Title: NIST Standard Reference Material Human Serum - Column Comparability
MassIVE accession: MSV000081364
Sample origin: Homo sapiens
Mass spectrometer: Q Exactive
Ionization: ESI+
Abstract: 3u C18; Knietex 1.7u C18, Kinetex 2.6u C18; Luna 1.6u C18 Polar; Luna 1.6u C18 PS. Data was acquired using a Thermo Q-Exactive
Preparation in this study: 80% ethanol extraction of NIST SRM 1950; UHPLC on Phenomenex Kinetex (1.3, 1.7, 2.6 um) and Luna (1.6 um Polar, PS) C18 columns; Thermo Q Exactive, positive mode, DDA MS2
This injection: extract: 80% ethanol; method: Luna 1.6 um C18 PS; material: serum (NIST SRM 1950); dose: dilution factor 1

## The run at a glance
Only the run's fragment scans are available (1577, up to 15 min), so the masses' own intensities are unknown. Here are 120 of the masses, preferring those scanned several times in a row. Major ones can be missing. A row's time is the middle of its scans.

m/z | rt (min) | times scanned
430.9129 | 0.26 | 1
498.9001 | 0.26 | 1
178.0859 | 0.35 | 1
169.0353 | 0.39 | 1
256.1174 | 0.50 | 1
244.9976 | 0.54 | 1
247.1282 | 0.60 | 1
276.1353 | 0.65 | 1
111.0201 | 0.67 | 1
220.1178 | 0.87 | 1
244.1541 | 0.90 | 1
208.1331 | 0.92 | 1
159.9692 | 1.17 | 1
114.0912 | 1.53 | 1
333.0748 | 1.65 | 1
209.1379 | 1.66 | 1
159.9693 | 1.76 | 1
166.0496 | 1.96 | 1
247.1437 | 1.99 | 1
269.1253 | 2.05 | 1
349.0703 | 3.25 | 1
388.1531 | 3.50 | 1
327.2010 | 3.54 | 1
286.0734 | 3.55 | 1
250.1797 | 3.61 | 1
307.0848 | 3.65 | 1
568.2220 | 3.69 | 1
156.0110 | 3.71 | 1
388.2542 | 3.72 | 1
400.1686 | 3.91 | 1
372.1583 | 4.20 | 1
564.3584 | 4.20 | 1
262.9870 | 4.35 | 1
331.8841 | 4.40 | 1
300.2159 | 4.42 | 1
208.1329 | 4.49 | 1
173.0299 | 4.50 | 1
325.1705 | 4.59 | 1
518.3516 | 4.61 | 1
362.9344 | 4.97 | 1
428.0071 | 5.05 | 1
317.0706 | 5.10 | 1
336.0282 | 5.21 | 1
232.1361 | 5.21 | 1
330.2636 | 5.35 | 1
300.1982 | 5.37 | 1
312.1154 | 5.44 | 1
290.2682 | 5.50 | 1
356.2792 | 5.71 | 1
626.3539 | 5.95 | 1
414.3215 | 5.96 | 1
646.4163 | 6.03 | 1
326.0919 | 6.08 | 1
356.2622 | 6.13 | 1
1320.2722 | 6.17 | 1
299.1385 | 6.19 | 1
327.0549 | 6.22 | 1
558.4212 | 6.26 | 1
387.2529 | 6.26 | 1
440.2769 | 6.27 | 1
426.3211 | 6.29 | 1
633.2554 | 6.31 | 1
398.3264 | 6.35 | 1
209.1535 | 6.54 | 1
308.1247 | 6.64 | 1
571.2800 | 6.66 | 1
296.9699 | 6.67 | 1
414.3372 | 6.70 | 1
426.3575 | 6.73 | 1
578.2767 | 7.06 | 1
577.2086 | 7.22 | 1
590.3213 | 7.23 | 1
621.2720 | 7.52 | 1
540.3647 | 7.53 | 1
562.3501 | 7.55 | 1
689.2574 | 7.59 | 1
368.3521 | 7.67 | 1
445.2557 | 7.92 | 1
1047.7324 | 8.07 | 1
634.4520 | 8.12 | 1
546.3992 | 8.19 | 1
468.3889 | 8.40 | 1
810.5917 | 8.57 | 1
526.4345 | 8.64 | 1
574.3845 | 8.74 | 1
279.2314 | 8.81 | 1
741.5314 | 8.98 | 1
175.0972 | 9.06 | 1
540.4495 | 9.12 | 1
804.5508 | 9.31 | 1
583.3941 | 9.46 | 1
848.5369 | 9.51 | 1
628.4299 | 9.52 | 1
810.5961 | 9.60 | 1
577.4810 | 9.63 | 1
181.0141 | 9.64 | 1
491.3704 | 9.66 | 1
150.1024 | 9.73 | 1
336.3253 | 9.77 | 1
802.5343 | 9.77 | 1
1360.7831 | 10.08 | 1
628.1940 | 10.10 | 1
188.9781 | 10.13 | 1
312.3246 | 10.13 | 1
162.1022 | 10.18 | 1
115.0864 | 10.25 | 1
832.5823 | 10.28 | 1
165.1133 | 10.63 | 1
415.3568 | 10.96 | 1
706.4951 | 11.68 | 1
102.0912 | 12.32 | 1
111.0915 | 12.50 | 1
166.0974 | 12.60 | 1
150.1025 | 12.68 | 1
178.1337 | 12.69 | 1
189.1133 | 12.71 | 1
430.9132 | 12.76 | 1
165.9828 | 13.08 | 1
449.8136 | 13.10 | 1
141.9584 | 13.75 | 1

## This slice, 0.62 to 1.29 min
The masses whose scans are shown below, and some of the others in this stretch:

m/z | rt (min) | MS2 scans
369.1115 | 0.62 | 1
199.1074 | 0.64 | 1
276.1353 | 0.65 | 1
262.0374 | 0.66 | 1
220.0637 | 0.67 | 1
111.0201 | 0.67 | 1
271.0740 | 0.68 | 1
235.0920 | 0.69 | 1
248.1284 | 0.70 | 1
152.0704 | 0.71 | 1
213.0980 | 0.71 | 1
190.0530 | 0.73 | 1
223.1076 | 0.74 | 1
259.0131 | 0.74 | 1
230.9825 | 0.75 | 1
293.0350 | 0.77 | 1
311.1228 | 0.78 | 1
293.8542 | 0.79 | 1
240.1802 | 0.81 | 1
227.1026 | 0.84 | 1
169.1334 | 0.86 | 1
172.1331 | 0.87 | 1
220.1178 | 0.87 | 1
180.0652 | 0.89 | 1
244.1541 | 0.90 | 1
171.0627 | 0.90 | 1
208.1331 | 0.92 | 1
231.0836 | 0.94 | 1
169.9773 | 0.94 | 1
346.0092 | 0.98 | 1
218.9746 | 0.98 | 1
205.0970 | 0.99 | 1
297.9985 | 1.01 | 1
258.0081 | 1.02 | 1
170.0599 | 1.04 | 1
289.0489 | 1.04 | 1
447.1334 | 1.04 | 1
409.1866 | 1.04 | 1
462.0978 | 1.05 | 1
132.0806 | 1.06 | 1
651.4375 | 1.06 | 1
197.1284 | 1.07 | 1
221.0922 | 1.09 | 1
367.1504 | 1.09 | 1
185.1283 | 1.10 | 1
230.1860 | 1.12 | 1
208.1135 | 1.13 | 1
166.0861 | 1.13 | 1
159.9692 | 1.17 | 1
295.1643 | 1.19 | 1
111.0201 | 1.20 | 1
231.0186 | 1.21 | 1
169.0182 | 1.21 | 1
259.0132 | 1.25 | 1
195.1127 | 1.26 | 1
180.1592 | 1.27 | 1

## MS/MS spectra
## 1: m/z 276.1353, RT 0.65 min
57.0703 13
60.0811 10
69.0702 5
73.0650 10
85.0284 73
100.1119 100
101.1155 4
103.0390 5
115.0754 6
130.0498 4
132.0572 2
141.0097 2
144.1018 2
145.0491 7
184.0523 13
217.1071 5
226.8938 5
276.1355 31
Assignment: Best ion formula, uncertain: C14H18N3O3+. Possibly formed in the source. (p = 0.57).
Peak assignments: 276.1355 = precursor; 184.0523 = C12H8O2+•; 130.0498 = C5H8NO3+; 115.0754 = C6H11O2+; 103.0390 = C4H7O3+; 100.1119 = C6H14N+; 85.0284 = C4H5O2+; 73.0650 = C4H9O+; 69.0702 = C5H9+; 60.0811 = C3H10N+; 57.0703 = C4H9+

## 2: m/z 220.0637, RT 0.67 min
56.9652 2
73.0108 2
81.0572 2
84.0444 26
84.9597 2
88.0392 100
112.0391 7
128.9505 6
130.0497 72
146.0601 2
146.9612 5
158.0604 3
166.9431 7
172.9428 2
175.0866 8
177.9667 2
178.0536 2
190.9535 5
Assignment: Ion C8H14NO4S+, likely [M+H]+ of C8H13NO4S; structure open. (p = 0.95).
Candidates for C8H13NO4S [M+H]+, with the chance of each: N-acetylalliin, C=CCS(=O)CC(NC(C)=O)C(=O)O: 0.12; none of these: 0.88
Peak assignments: 130.0497 = C5H8NO3+ (C3H6OS lost); 112.0391 = C5H6NO2+; 88.0392 = C3H6NO2+; 84.0444 = C4H6NO+

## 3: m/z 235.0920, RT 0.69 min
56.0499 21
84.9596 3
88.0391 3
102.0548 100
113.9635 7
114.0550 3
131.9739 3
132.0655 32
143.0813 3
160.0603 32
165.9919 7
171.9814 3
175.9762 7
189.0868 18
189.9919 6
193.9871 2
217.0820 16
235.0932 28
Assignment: [M+H]+ of C8H14N2O6, probably Ethylenediaminetriacetic acid, O=C(O)CNCCN(CC(=O)O)CC(=O)O. (p = 0.70). Likely class: Carboxylic acids and derivatives.
Candidates for C8H14N2O6 [M+H]+, with the chance of each: Ethylenediaminetriacetic acid, O=C(O)CNCCN(CC(=O)O)CC(=O)O: 0.70; none of these: 0.30
Peak assignments: 235.0932 = precursor; 217.0820 = C8H13N2O5+ (H2O lost); 189.0868 = C7H13N2O4+ (CH2O2 lost); 160.0603 = C6H10NO4+ (piece *CCN(CC(=O)O)CC(=O)O); 132.0655 = C5H10NO3+; 102.0548 = C4H8NO2+ (piece *CCNCC(=O)O); 56.0499 = C3H6N+

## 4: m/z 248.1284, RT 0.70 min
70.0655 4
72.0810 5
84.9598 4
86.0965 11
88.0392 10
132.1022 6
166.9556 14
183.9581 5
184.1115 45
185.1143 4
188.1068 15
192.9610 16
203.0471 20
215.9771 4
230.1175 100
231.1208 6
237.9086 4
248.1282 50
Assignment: Best ion formula, uncertain: C14H18NO3+. (p = 0.82).
Peak assignments: 248.1282 = precursor; 230.1175 = C14H16NO2+ (H2O lost); 188.1068 = C12H14NO+ (C2H4O2 lost); 184.1115 = C13H14N+ (CH2O2 + H2O lost); 132.1022 = C6H14NO2+; 88.0392 = C3H6NO2+; 86.0965 = C5H12N+; 72.0810 = C4H10N+; 70.0655 = C4H8N+

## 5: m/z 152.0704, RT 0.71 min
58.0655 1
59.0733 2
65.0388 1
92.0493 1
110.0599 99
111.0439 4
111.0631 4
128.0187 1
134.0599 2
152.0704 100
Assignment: Composition C8H10NO2+; not identified further. (p = 1.00).
Peak assignments: 152.0704 = precursor; 110.0599 = C6H8NO+ (C2H2O lost)

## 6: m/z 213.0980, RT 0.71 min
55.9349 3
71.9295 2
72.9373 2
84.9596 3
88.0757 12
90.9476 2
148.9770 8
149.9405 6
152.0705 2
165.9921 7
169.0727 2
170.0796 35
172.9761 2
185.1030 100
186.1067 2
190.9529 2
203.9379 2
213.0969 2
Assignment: [M+H]+ of C8H12N4O3; best candidate, uncertain: CN(C=O)c1c(N)n(C)c(=O)n(C)c1=O. A better scan would help confirm this. (p = 0.60).
Candidates for C8H12N4O3 [M+H]+, with the chance of each: CN(C=O)c1c(N)n(C)c(=O)n(C)c1=O: 0.60; none of these: 0.40
Peak assignments: 213.0969 = precursor; 185.1030 = C7H13N4O2+ (CO lost); 170.0796 = C6H10N4O2+•; 88.0757 = C4H10NO+

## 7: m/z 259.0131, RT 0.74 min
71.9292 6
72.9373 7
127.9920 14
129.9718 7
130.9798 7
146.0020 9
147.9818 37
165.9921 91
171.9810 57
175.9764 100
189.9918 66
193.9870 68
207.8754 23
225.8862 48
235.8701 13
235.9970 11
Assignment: Reads as iron adduct ion (FeC8H13NO5+). (p = 0.82)

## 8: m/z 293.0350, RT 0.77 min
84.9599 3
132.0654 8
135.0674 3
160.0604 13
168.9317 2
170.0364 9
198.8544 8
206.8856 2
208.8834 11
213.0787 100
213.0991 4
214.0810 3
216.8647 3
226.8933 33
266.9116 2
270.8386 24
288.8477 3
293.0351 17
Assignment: Ion C10H14ClN2O4S+, likely [M+H]+ of C10H13ClN2O4S; structure open. (p = 0.87). Likely class: Diazinanes.
Candidates for C10H13ClN2O4S [M+H]+, with the chance of each: O=S(=O)(O)Oc1cc(N2CCNCC2)ccc1Cl (in silico): 0.08; O=S(=O)(O)Oc1ccc(N2CCNCC2)cc1Cl (in silico): 0.07; none of these: 0.85
Peak assignments: 293.0351 = precursor; 213.0787 = C10H14ClN2O+ (SO3 lost); 170.0364 = C8H9ClNO+; 160.0604 = C6H10NO4+; 132.0654 = C5H10NO3+

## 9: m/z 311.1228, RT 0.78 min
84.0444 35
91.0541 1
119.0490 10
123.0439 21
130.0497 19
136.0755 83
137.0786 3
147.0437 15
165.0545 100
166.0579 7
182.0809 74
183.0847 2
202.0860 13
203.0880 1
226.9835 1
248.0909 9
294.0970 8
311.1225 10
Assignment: Glutamyltyrosine, C14H18N2O6, [M+H]+, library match (level 2). SMILES NC(CCC(O)=NC(Cc1ccc(O)cc1)C(=O)O)C(=O)O.
Peak assignments: 311.1225 = precursor; 294.0970 = C14H16NO6+ (NH3 lost); 248.0909 = C13H14NO4+ (CH5NO2 lost); 202.0860 = C12H12NO2+; 182.0809 = C9H12NO3+; 165.0545 = C9H9O3+ (piece *C(Cc1ccc(O)cc1)C(=O)O); 147.0437 = C9H7O2+; 136.0755 = C8H10NO+ tyrosine immonium; 130.0497 = C5H8NO3+; 123.0439 = C7H7O2+; 119.0490 = C8H7O+; 84.0444 = C4H6NO+

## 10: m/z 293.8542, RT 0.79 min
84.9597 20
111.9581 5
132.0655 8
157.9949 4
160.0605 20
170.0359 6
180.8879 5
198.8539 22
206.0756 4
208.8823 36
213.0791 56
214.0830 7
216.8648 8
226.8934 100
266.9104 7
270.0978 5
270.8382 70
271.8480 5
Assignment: Likely inorganic or metal-containing ion. (p = 0.80)

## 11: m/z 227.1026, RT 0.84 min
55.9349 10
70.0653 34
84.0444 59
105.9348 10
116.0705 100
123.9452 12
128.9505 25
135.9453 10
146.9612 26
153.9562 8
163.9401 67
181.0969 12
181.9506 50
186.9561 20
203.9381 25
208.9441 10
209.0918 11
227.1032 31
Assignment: Tentatively PyroGlu-Pro, O=C1CCC(C(=O)N2CCCC2C(=O)O)N1 or a related isomer (C10H14N2O4, [M+H]+).

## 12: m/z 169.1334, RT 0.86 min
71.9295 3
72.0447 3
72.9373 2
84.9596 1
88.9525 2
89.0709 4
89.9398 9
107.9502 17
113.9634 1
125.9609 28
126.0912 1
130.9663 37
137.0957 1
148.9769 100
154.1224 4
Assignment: Composition C9H17N2O+; not identified further. Another ion of the same compound would help confirm this. Some main peaks are unassigned, so the spectrum may be mixed.

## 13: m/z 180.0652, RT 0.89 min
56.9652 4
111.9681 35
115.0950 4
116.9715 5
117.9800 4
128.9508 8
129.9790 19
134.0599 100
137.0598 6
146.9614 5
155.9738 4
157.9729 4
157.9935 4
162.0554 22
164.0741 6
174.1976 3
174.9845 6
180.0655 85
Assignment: Composition C9H10NO3+; not identified further. (p = 0.99).
Candidates for C9H9NO3 [M+H]+, with the chance of each: Hippuric acid, O=C(O)CNC(=O)c1ccccc1: 0.16; p-hydroxyphenylpyruvic acid imine, N=C(Cc1ccc(O)cc1)C(=O)O: 0.04; none of these: 0.80
Peak assignments: 180.0655 = precursor; 162.0554 = C9H8NO2+ (H2O lost); 137.0598 = C8H9O2+ (HNCO lost); 134.0599 = C8H8NO+ (CH2O2 lost)

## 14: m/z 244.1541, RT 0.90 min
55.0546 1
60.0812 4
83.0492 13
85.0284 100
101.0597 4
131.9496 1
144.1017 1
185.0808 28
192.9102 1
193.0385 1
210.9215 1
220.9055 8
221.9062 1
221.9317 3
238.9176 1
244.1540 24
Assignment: [M]+ of CAR 5:1, C12H22NO4; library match, given at the level the spectrum supports.
Peak assignments: 244.1540 = precursor; 185.0808 = C9H13O4+ (C3H9N lost); 144.1017 = C7H14NO2+; 101.0597 = C5H9O2+; 85.0284 = C4H5O2+; 83.0492 = C5H7O+; 60.0812 = C3H10N+

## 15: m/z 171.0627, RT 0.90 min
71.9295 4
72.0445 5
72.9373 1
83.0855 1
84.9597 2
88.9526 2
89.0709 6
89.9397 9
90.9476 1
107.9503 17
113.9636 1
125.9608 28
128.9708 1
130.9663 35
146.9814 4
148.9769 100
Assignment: Best ion formula, uncertain: C6H12NaO4+. The call may need more than this one scan. Some main peaks are unassigned, so the spectrum may be mixed.

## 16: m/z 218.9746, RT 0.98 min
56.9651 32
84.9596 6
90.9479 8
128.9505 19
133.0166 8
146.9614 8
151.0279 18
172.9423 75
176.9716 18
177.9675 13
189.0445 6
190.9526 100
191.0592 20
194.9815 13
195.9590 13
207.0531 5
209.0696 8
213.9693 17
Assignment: Likely inorganic or metal-containing ion. (p = 0.80)

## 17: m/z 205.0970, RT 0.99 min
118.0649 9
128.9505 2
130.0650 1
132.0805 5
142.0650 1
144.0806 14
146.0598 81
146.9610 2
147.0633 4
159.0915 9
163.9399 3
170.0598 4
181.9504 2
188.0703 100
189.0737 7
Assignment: [M+H]+, C11H12N2O2, NC(Cc1c[nH]c2ccccc12)C(=O)O, Tryptophan [level 2] Alternative with the same formula: O=C(O)CNCc1c[nH]c2ccccc12. Class: Organoheterocyclic compounds > Indoles and derivatives.
Peak assignments: 188.0703 = C11H10NO2+ (NH3 lost); 170.0598 = C11H8NO+ (H2O + NH3 lost); 159.0915 = C10H11N2+ (CH2O2 lost); 146.0598 = C9H8NO+ (C2H5NO lost); 144.0806 = C10H10N+ (CH3NO2 lost); 142.0650 = C10H8N+ (CH5NO2 lost); 132.0805 = C9H10N+ (C2H3NO2 lost); 130.0650 = C9H8N+ (C2H5NO2 lost); 118.0649 = C8H8N+ (C3H5NO2 lost)

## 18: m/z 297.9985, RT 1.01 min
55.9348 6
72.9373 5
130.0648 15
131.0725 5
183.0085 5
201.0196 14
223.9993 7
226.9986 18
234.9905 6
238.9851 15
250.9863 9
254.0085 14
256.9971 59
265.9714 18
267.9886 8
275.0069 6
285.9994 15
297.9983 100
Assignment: Reads as iron adduct ion (FeC8H10N4O5+). (p = 0.70)

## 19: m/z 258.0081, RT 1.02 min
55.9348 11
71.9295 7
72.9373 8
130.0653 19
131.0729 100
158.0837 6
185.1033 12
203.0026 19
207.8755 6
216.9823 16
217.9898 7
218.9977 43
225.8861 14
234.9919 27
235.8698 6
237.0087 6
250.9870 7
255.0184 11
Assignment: Ranked ion formulas (unconfirmed): C11H10Cl2NO2+ 0.83. Assuming C11H10Cl2NO2+: peaks explained: 218.9977 C9H9Cl2O2+, 216.9823 C9H7Cl2O2+, 203.0026 C9H9Cl2O+, 130.0653 C9H8N+.

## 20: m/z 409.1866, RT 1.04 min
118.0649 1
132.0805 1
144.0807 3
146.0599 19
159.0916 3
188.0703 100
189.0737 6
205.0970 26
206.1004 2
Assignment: Elutes with scan 17, and together they fit one molecule, C11H12N2O2, as [M+H]+ there and [2M+H]+ here. That would make the ion C22H25N4O4+.
Peak assignments: 205.0970 = C11H13N2O2+; 188.0703 = C11H10NO2+; 146.0599 = C9H8NO+

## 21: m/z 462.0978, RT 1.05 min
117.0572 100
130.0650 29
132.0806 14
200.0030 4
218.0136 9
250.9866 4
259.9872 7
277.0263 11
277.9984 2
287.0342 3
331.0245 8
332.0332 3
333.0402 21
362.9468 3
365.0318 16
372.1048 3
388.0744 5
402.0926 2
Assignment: Ranked ion formulas (unconfirmed): C16H20N3O13+ 0.31. By mass alone: 132.0806 C9H10N+, 130.0650 C9H8N+. Commonly read as 130.0650 (indole methylene), though other structures fit.

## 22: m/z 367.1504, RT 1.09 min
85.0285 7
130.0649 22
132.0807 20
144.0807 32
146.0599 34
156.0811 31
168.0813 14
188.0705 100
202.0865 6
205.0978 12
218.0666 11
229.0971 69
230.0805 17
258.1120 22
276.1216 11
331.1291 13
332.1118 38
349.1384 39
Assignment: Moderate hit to 1-beta-D-Glucopyranosyl-L-tryptophan, NC(Cc1cn(C2OC(CO)C(O)C(O)C2O)c2ccccc12)C(=O)O; C17H22N2O7 as [M+H]+. The formula is firmer than the structure.
Peak assignments: 332.1118 = C17H18NO6+ (H2O + NH3 lost); 276.1216 = C15H18NO4+ (C2H5NO3 lost); 258.1120 = C15H16NO3+; 230.0805 = C13H12NO3+; 229.0971 = C13H13N2O2+; 218.0666 = C8H12NO6+; 202.0865 = C12H12NO2+; 188.0705 = C11H10NO2+; 168.0813 = C12H10N+; 156.0811 = C11H10N+; 146.0599 = C9H8NO+; 144.0807 = C10H10N+; 132.0807 = C9H10N+; 130.0649 = C9H8N+; 85.0285 = C4H5O2+

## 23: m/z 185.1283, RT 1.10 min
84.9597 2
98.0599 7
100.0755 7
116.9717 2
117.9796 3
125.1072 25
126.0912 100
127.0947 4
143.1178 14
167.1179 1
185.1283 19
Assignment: Composition C9H17N2O2+; not identified further. (p = 1.00).
Peak assignments: 185.1283 = precursor; 143.1178 = C7H15N2O+ (C2H2O lost); 126.0912 = C7H12NO+ (C2H5NO lost); 125.1072 = C7H13N2+ (C2H4O2 lost); 100.0755 = C5H10NO+ (C4H7NO lost); 98.0599 = C5H8NO+ (C4H9NO lost)

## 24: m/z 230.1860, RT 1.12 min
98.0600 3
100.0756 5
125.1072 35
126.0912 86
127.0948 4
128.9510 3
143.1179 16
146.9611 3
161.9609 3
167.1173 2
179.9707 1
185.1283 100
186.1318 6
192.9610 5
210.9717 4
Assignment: Composition C11H24N3O2+; not identified further. (p = 0.98). Likely class: Carboxylic acids and derivatives.
Peak assignments: 185.1283 = C9H17N2O2+ (C2H7N lost); 143.1179 = C7H15N2O+ (C4H9NO lost); 126.0912 = C7H12NO+; 125.1072 = C7H13N2+; 100.0756 = C5H10NO+

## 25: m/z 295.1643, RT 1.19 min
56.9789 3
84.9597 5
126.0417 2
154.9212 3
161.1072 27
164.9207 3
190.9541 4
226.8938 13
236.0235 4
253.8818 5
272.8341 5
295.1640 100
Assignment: Best ion formula, uncertain: C15H23N2O4+. A better scan would help confirm this.

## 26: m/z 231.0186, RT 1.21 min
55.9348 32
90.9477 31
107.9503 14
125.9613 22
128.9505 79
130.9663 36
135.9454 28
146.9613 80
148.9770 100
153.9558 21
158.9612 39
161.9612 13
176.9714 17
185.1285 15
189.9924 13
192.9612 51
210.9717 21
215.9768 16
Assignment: Likely inorganic or metal-containing ion. (p = 0.80)

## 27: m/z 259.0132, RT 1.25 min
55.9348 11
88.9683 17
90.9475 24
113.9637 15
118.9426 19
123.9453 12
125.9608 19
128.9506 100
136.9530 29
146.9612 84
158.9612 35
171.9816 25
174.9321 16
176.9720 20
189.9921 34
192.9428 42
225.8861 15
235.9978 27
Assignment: Likely inorganic or metal-containing ion. (p = 0.80)

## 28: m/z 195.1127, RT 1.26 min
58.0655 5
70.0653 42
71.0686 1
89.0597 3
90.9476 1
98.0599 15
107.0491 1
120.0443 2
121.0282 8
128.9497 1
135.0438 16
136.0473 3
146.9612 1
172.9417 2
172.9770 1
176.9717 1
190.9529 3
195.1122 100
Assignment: Ion C10H15N2O2+, likely [M+H]+ of C10H14N2O2; structure open. (p = 0.91).
Candidates for C10H14N2O2 [M+H]+, with the chance of each: O=C1C2CCCN2C(=O)C2CCCN12: 0.35; C=CCC1NC(=O)C2CCCN2C1=O: 0.03; none of these: 0.62
Peak assignments: 195.1122 = precursor; 135.0438 = C8H7O2+ (C2H8N2 lost); 121.0282 = C7H5O2+ (C3H10N2 lost); 120.0443 = C7H6NO+ (C3H9NO lost); 98.0599 = C5H8NO+ (C5H7NO lost); 70.0653 = C4H8N+; 58.0655 = C3H8N+

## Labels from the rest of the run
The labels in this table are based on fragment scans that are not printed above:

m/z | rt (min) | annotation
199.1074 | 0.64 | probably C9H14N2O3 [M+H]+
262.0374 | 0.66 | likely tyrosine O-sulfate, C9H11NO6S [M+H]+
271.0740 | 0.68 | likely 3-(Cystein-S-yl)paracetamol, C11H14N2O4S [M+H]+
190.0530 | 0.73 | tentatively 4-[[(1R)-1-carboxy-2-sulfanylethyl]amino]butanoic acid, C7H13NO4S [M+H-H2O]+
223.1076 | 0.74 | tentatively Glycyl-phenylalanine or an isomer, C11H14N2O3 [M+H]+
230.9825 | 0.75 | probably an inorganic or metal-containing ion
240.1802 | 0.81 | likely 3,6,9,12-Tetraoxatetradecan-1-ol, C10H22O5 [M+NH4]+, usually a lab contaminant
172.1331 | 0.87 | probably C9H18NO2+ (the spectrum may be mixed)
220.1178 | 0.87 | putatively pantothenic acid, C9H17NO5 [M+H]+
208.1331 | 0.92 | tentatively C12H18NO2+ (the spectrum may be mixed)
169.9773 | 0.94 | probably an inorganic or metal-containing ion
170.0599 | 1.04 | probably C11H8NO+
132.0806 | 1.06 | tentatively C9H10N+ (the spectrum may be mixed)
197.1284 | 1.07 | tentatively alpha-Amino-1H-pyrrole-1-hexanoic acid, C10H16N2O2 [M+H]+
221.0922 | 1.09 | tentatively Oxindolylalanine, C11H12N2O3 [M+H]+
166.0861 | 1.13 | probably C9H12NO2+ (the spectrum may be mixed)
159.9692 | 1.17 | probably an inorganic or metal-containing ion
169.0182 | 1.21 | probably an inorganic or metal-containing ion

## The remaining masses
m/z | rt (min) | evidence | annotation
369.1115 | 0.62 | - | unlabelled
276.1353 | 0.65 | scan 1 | tentatively C14H18N3O3+
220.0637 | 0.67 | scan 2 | probably C8H13NO4S [M+H]+
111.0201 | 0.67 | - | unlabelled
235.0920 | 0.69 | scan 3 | likely Ethylenediaminetriacetic acid, C8H14N2O6 [M+H]+
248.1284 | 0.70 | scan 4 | tentatively C14H18NO3+
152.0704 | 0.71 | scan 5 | C8H10NO2+
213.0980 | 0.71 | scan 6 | tentatively CN(C=O)c1c(N)n(C)c(=O)n(C)c1=O, C8H12N4O3 [M+H]+
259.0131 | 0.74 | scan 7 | probably an iron adduct ion
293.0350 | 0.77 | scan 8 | probably C10H13ClN2O4S [M+H]+
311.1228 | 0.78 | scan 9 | putatively Glutamyltyrosine, C14H18N2O6 [M+H]+
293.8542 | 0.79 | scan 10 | probably an inorganic or metal-containing ion
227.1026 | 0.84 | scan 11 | tentatively PyroGlu-Pro or an isomer, C10H14N2O4 [M+H]+
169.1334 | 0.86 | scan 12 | probably C9H17N2O+ (the spectrum may be mixed)
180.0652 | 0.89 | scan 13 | C9H10NO3+
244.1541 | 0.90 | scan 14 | putatively CAR 5:1, C12H22NO4 [M]+
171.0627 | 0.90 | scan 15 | tentatively C6H12NaO4+ (the spectrum may be mixed)
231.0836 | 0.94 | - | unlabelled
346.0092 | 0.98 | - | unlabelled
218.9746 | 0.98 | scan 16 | probably an inorganic or metal-containing ion
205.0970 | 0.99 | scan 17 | putatively Tryptophan or an isomer, C11H12N2O2 [M+H]+
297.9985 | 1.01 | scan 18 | probably an iron adduct ion
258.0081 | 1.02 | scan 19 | unlabelled
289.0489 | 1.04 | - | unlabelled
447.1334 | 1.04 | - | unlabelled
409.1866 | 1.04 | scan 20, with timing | probably [2M+H]+ of the molecule that gives 205.0970 (putatively Tryptophan or an isomer)
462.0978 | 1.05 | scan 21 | unlabelled
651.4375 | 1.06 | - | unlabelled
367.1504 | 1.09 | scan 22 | tentatively 1-beta-D-Glucopyranosyl-L-tryptophan or an isomer, C17H22N2O7 [M+H]+
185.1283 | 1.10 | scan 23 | C9H17N2O2+
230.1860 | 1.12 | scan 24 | C11H24N3O2+
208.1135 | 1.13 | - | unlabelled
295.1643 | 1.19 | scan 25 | tentatively C15H23N2O4+
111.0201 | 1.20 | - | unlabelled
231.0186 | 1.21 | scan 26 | probably an inorganic or metal-containing ion
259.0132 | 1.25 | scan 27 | probably an inorganic or metal-containing ion
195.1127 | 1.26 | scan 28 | probably C10H14N2O2 [M+H]+
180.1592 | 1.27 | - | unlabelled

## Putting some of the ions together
- At 0.99 min, 2 masses probably come from one molecule, putatively Tryptophan or an isomer (C11H12N2O2): 205.0970 [M+H]+ and 409.1866 [2M+H]+.